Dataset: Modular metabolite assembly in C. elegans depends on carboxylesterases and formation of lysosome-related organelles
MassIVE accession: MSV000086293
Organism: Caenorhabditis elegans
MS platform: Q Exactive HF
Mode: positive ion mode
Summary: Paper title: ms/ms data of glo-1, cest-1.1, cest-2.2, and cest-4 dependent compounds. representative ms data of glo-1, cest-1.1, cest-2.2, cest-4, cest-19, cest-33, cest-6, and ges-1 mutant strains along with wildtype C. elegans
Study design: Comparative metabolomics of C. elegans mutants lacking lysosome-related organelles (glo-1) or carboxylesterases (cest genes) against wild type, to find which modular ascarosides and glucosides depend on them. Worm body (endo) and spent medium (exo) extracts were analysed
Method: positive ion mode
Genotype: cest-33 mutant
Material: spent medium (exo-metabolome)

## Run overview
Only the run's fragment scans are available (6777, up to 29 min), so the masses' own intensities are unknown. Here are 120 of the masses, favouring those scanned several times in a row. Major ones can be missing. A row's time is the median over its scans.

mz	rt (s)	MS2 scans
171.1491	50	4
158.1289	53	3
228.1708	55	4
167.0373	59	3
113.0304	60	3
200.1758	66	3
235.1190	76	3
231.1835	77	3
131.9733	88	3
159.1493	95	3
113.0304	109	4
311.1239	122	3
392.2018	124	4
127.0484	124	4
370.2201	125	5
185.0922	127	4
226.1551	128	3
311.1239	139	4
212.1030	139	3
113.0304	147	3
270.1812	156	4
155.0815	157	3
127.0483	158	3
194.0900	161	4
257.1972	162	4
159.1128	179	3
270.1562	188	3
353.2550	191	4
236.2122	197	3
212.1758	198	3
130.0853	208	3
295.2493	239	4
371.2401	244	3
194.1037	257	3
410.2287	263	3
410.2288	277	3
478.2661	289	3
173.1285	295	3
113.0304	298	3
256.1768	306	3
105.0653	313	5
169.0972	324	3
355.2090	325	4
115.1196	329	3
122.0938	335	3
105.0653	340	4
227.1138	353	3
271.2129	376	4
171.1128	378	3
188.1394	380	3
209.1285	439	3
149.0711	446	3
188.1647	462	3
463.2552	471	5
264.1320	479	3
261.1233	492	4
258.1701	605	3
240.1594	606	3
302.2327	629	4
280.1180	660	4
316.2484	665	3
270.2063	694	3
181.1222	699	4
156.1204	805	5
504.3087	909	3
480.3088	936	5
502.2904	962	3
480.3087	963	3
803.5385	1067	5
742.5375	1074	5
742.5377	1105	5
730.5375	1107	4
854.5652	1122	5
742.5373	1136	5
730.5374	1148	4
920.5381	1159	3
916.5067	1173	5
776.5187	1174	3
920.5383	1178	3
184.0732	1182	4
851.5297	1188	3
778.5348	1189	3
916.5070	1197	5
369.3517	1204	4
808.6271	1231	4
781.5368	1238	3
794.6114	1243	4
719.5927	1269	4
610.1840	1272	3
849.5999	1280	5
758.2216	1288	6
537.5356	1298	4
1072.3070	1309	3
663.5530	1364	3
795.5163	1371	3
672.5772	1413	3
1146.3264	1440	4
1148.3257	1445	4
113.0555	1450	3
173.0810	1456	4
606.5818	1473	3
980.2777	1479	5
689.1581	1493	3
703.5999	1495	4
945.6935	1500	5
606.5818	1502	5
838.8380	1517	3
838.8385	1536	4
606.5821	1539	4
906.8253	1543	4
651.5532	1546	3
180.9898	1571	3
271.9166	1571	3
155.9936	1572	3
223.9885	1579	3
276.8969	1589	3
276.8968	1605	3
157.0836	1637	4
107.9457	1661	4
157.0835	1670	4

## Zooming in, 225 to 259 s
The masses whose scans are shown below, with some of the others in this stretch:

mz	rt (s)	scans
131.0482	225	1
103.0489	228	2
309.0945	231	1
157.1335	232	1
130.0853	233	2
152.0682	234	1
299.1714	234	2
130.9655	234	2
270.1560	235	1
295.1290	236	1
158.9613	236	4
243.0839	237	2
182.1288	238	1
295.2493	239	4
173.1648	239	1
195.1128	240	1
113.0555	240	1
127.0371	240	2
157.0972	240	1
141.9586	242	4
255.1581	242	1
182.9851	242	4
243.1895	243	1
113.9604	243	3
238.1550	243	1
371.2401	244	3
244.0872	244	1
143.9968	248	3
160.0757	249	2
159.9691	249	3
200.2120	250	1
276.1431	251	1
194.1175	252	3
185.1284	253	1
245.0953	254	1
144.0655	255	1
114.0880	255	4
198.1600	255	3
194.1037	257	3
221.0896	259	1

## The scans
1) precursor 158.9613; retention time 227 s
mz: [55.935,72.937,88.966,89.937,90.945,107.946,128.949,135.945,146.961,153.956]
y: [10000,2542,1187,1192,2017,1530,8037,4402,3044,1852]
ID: Reads as inorganic or metal-containing ion.

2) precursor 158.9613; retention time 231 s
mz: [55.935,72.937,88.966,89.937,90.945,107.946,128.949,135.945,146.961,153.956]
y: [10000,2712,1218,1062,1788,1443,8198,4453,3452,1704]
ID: Reads as salt cluster ion.

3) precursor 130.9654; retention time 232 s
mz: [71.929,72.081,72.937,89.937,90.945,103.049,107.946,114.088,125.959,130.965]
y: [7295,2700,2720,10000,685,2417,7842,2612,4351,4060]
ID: Reads as inorganic or metal-containing ion.

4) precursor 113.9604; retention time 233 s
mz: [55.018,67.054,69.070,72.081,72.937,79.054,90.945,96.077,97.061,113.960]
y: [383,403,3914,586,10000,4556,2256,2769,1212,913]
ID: No formula scored well. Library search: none.

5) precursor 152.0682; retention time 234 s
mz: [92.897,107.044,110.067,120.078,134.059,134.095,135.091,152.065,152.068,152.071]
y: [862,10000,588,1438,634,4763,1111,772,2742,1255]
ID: Tentative composition C6H11NNaO2+. Another ion of the same compound would help confirm this. Much of the strong signal is not assigned to this ion.

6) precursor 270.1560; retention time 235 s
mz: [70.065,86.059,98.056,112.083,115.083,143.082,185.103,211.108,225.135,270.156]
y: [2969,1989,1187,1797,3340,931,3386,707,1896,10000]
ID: Ion C11H20N5O3+, likely [M+H]+ of C11H19N5O3; structure open. Likely class: Carboxylic acids and derivatives.
Peak assignments: 270.156 C11H20N5O3+ (precursor); 225.135 C10H17N4O2+ (loss of CH3NO); 211.108 C10H15N2O3+ (loss of CH5N3); 185.103 C7H13N4O2+ (loss of C4H7NO); 143.082 C6H11N2O2+; 70.065 C4H8N+

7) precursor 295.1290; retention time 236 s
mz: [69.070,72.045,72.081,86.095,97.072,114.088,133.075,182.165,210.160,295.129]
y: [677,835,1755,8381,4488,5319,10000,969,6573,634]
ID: Precursor loses C6H10O5 to 133.075. By mass alone: 72.081 C4H10N+, 72.045 C3H6NO+, 69.070 C5H9+. No formula scored well. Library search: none.

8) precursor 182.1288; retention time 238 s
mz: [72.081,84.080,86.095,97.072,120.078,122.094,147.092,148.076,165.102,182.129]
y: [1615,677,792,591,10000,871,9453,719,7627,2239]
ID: Ion C9H16N3O+, likely [M+H]+ of C9H15N3O; structure open.
Peak assignments: 182.129 C9H16N3O+ (precursor); 165.102 C9H13N2O+ (loss of NH3); 147.092 C9H11N2+ (loss of H2O + NH3); 86.095 C5H12N+ (loss of C4H4N2O); 84.080 C5H10N+ (loss of C4H6N2O); 72.081 C4H10N+

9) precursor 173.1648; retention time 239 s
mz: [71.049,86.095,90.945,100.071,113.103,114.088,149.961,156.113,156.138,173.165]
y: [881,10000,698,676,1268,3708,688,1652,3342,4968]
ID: Ion C9H21N2O+, likely [M+H]+ of C9H20N2O; structure open. This scan alone may not settle the call.
Peak assignments: 173.165 C9H21N2O+ (precursor); 156.138 C9H18NO+ (loss of NH3); 86.095 C5H12N+ (loss of C4H9NO); 71.049 C4H7O+

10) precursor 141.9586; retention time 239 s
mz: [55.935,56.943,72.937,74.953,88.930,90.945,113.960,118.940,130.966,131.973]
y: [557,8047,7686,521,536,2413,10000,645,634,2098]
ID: Reads as inorganic or metal-containing ion.

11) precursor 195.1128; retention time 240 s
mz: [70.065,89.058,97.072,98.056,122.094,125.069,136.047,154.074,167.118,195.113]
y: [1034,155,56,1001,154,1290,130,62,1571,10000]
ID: Ion C10H15N2O2+, likely [M+H]+ of C10H14N2O2; structure open. This scan alone may not settle the call.
Structure candidates for C10H14N2O2 [M+H]+, most likely first: 3-(4,5,6,7-tetrahydro-1H-indazol-3-yl)propanoic acid, O=C(O)CCc1n[nH]c2c1CCCC2, p=26%; 3-(4,5,6,7-tetrahydro-1H-benzimidazol-2-yl)propanoic acid, O=C(O)CCc1nc2c([nH]1)CCCC2, p=25%; O=C(O)CCc1cn2c(n1)CCCC2, p=3%; none of these, p=46%
Peak assignments: 195.113 C10H15N2O2+ (precursor); 167.118 C9H15N2O+ (loss of CO); 70.065 C4H8N+

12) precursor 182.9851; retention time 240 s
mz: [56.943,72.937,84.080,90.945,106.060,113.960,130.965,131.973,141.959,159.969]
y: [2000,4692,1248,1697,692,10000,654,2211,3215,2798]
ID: Reads as inorganic or metal-containing ion.

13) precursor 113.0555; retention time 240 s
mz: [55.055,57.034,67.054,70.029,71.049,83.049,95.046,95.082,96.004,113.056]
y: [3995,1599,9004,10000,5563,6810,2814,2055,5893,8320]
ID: Precursor loses H2O to 95.046. No formula scored well. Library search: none.

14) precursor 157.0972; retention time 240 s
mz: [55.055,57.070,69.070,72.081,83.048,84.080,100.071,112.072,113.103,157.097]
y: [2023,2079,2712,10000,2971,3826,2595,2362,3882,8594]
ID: Ion C7H13N2O2+, likely [M+H]+ of C7H12N2O2; structure open.
Peak assignments: 157.097 C7H13N2O2+ (precursor); 84.080 C5H10N+ (loss of C2H3NO2); 83.048 C5H7O+ (loss of C2H6N2O); 72.081 C4H10N+ (loss of C3H3NO2); 69.070 C5H9+ (loss of C2H4N2O2); 57.070 C4H9+; 55.055 C4H7+

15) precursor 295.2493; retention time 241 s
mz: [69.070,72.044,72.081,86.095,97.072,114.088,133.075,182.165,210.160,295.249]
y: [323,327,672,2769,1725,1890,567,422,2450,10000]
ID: By mass alone: 72.081 C4H10N+, 72.044 C3H6NO+, 69.070 C5H9+. No formula scored well. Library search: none.

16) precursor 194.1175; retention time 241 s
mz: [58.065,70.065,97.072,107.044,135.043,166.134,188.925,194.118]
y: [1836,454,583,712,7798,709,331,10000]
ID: Tentative composition C11H16NO2+. This spectrum alone may not be enough to confirm it.
Structure candidates for C11H15NO2 [M+H]+, most likely first: Butyl 4-aminobenzoate, CCCCOC(=O)c1ccc(N)cc1, p=21%; pentyl pyridine-4-carboxylate, CCCCCOC(=O)c1ccncc1, p=5%; none of these, p=74%
Peak assignments: 194.118 C11H16NO2+ (precursor); 135.043 C8H7O2+ (loss of C3H9N); 70.065 C4H8N+; 58.065 C3H8N+

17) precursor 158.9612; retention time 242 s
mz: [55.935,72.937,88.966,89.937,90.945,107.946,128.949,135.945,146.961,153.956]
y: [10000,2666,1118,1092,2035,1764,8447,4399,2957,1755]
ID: Reads as inorganic or metal-containing ion.

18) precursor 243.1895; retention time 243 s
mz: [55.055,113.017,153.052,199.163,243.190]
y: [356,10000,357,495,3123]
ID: Ranked ion formulas (unconfirmed): C13H27N2S+, score 0.16. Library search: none.

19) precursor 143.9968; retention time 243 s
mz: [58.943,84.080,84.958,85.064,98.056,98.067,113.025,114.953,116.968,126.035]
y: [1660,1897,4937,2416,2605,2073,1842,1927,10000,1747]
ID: No formula scored well. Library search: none.

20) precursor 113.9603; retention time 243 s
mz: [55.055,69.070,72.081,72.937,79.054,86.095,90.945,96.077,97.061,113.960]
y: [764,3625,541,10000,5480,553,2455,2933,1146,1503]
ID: No formula scored well. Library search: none.

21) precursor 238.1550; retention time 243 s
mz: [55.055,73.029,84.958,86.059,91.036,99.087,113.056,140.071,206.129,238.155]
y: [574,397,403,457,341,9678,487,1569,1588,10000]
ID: Composition C12H20N3O2+; not identified further. Another ion of the same compound would help confirm this.

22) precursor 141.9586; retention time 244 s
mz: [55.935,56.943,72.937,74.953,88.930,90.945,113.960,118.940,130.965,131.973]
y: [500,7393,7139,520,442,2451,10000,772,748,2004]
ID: Reads as inorganic or metal-containing ion.

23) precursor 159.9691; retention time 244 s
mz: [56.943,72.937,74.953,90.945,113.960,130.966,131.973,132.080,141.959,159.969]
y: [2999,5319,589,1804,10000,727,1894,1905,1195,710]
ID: Reads as inorganic or metal-containing ion.

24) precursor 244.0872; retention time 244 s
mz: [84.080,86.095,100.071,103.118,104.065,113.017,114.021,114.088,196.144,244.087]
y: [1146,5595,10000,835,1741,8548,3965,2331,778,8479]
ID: No formula scored well. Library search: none.

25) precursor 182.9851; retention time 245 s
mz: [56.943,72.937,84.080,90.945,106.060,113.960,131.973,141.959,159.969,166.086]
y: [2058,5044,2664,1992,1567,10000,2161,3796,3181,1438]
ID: Reads as inorganic or metal-containing ion. This scan alone may not settle the call.

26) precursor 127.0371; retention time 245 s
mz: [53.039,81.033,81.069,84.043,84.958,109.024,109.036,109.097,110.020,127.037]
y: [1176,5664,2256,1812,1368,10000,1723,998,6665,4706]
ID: By mass alone: 81.033 C5H5O+. No formula scored well. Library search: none.

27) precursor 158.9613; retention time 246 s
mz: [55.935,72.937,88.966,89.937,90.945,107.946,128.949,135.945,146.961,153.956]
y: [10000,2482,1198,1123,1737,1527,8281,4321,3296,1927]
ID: Reads as salt cluster ion.

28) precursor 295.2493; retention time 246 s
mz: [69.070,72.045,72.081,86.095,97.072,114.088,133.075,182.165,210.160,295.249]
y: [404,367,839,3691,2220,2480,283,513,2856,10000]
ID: By mass alone: 72.081 C4H10N+, 72.045 C3H6NO+, 69.070 C5H9+. No formula scored well. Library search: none.

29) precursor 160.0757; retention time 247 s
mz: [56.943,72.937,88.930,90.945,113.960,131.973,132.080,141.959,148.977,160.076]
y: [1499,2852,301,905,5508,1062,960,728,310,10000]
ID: Tentative composition C10H10NO+. This spectrum alone may not be enough to confirm it. Much of the strong signal is not assigned to this ion.

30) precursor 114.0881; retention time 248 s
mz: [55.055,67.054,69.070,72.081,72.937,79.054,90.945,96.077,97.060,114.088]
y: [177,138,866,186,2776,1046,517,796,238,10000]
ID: Precursor loses H2O to 96.077. No formula scored well. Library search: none.

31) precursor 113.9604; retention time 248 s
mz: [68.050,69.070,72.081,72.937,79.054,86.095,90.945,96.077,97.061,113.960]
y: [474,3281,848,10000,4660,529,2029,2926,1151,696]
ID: No formula scored well. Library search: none.

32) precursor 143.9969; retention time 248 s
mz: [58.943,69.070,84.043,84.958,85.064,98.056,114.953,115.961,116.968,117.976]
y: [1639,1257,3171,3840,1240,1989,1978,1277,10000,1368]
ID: No formula scored well. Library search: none.

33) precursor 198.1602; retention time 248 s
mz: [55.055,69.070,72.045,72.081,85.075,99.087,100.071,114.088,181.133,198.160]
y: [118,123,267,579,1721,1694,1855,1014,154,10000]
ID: Tentative composition C10H20N3O+.

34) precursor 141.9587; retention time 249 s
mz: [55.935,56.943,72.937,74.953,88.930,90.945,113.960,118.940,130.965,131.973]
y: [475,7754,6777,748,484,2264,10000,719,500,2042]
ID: Reads as inorganic or metal-containing ion.

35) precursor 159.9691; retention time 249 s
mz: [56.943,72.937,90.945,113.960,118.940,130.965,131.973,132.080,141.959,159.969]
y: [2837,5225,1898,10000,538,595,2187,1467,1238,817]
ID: Reads as inorganic or metal-containing ion.

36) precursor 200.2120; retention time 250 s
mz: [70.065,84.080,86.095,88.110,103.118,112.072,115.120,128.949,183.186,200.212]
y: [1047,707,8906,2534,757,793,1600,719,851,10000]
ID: By mass alone: 70.065 C4H8N+. No formula scored well. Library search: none.

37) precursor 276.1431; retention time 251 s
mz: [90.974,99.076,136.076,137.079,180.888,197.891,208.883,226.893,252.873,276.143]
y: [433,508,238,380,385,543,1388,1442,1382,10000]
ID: Composition C11H19N5NaO2+; not identified further. Another ion of the same compound would help confirm this.

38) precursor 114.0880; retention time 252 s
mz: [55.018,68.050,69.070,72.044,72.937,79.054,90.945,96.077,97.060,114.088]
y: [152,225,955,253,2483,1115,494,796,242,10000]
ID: Precursor loses H2O to 96.077. No formula scored well. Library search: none.

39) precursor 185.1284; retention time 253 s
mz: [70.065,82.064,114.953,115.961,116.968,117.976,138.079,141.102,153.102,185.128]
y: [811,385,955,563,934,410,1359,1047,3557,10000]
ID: Tentative composition C9H17N2O2+.
Peak assignments: 185.128 C9H17N2O2+ (precursor); 153.102 C8H13N2O+ (loss of CH4O); 141.102 C7H13N2O+ (loss of C2H4O); 138.079 C7H10N2O+•; 82.064 C5H8N+; 70.065 C4H8N+

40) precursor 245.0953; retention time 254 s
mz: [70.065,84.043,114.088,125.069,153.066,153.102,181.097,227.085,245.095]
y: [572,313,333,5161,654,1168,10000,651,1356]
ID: Ion C10H17N2O3S+, likely [M+H]+ of C10H16N2O3S; structure open.
Structure candidates for C10H16N2O3S [M+H]+, most likely first: Cyclo(L-Pro-OMet), C[S+]([O-])CCC1NC(=O)C2CCCN2C1=O, p=38%; none of these, p=62%
Peak assignments: 245.095 C10H17N2O3S+ (precursor); 227.085 C10H15N2O2S+ (loss of H2O); 181.097 C9H13N2O2+ (loss of CH4OS); 153.102 C8H13N2O+ (loss of C2H4O2S); 153.066 C7H9N2O2+ (loss of C3H8OS); 70.065 C4H8N+

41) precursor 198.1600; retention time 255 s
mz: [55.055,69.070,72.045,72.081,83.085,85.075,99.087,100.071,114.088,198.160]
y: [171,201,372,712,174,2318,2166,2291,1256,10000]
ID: Tentative composition C10H20N3O+. This scan alone may not settle the call.

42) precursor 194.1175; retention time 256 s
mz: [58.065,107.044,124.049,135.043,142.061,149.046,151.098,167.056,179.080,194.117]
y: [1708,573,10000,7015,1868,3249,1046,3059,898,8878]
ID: Tentative composition C11H16NO2+.

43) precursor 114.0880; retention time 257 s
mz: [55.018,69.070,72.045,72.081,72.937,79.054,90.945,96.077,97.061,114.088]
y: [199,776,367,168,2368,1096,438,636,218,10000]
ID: Precursor loses H2O to 96.077. No formula scored well. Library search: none.

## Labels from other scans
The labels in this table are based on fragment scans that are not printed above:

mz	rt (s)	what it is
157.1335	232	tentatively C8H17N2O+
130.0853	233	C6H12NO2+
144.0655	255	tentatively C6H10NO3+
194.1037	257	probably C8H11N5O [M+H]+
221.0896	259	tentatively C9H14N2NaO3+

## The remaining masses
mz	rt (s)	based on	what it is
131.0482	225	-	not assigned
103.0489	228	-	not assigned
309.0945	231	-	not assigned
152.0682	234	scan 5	tentatively C6H11NNaO2+ (the spectrum may be mixed)
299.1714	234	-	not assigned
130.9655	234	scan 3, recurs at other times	probably an inorganic or metal-containing ion (perhaps background, or a peak's tail)
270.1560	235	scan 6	probably C11H19N5O3 [M+H]+
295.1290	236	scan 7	not assigned
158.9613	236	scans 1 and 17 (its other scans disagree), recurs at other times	probably an inorganic or metal-containing ion (perhaps background, or a peak's tail)
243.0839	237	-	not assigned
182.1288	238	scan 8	probably C9H15N3O [M+H]+
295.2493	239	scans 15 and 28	not assigned
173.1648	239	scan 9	probably C9H20N2O [M+H]+
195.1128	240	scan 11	probably C10H14N2O2 [M+H]+
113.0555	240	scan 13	not assigned
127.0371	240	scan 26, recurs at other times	not assigned (perhaps background, or a peak's tail)
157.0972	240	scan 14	probably C7H12N2O2 [M+H]+
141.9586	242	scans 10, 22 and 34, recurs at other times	probably an inorganic or metal-containing ion (perhaps background, or a peak's tail)
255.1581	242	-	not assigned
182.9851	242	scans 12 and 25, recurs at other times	probably an inorganic or metal-containing ion (perhaps background, or a peak's tail)
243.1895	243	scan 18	not assigned
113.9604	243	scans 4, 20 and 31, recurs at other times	not assigned (perhaps background, or a peak's tail)
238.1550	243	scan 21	probably C12H20N3O2+
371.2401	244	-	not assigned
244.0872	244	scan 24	not assigned
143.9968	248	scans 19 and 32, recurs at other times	not assigned (perhaps background, or a peak's tail)
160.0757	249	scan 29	tentatively C10H10NO+ (the spectrum may be mixed)
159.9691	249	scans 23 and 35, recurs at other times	probably an inorganic or metal-containing ion (perhaps background, or a peak's tail)
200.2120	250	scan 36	not assigned
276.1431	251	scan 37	probably C11H19N5NaO2+
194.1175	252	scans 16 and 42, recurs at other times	tentatively C11H16NO2+ (perhaps background, or a peak's tail)
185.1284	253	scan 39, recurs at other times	tentatively C9H17N2O2+ (perhaps background, or a peak's tail)
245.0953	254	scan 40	probably C10H16N2O3S [M+H]+
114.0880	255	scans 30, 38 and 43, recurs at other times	not assigned (perhaps background, or a peak's tail)
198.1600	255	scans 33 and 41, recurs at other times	tentatively C10H20N3O+ (perhaps background, or a peak's tail)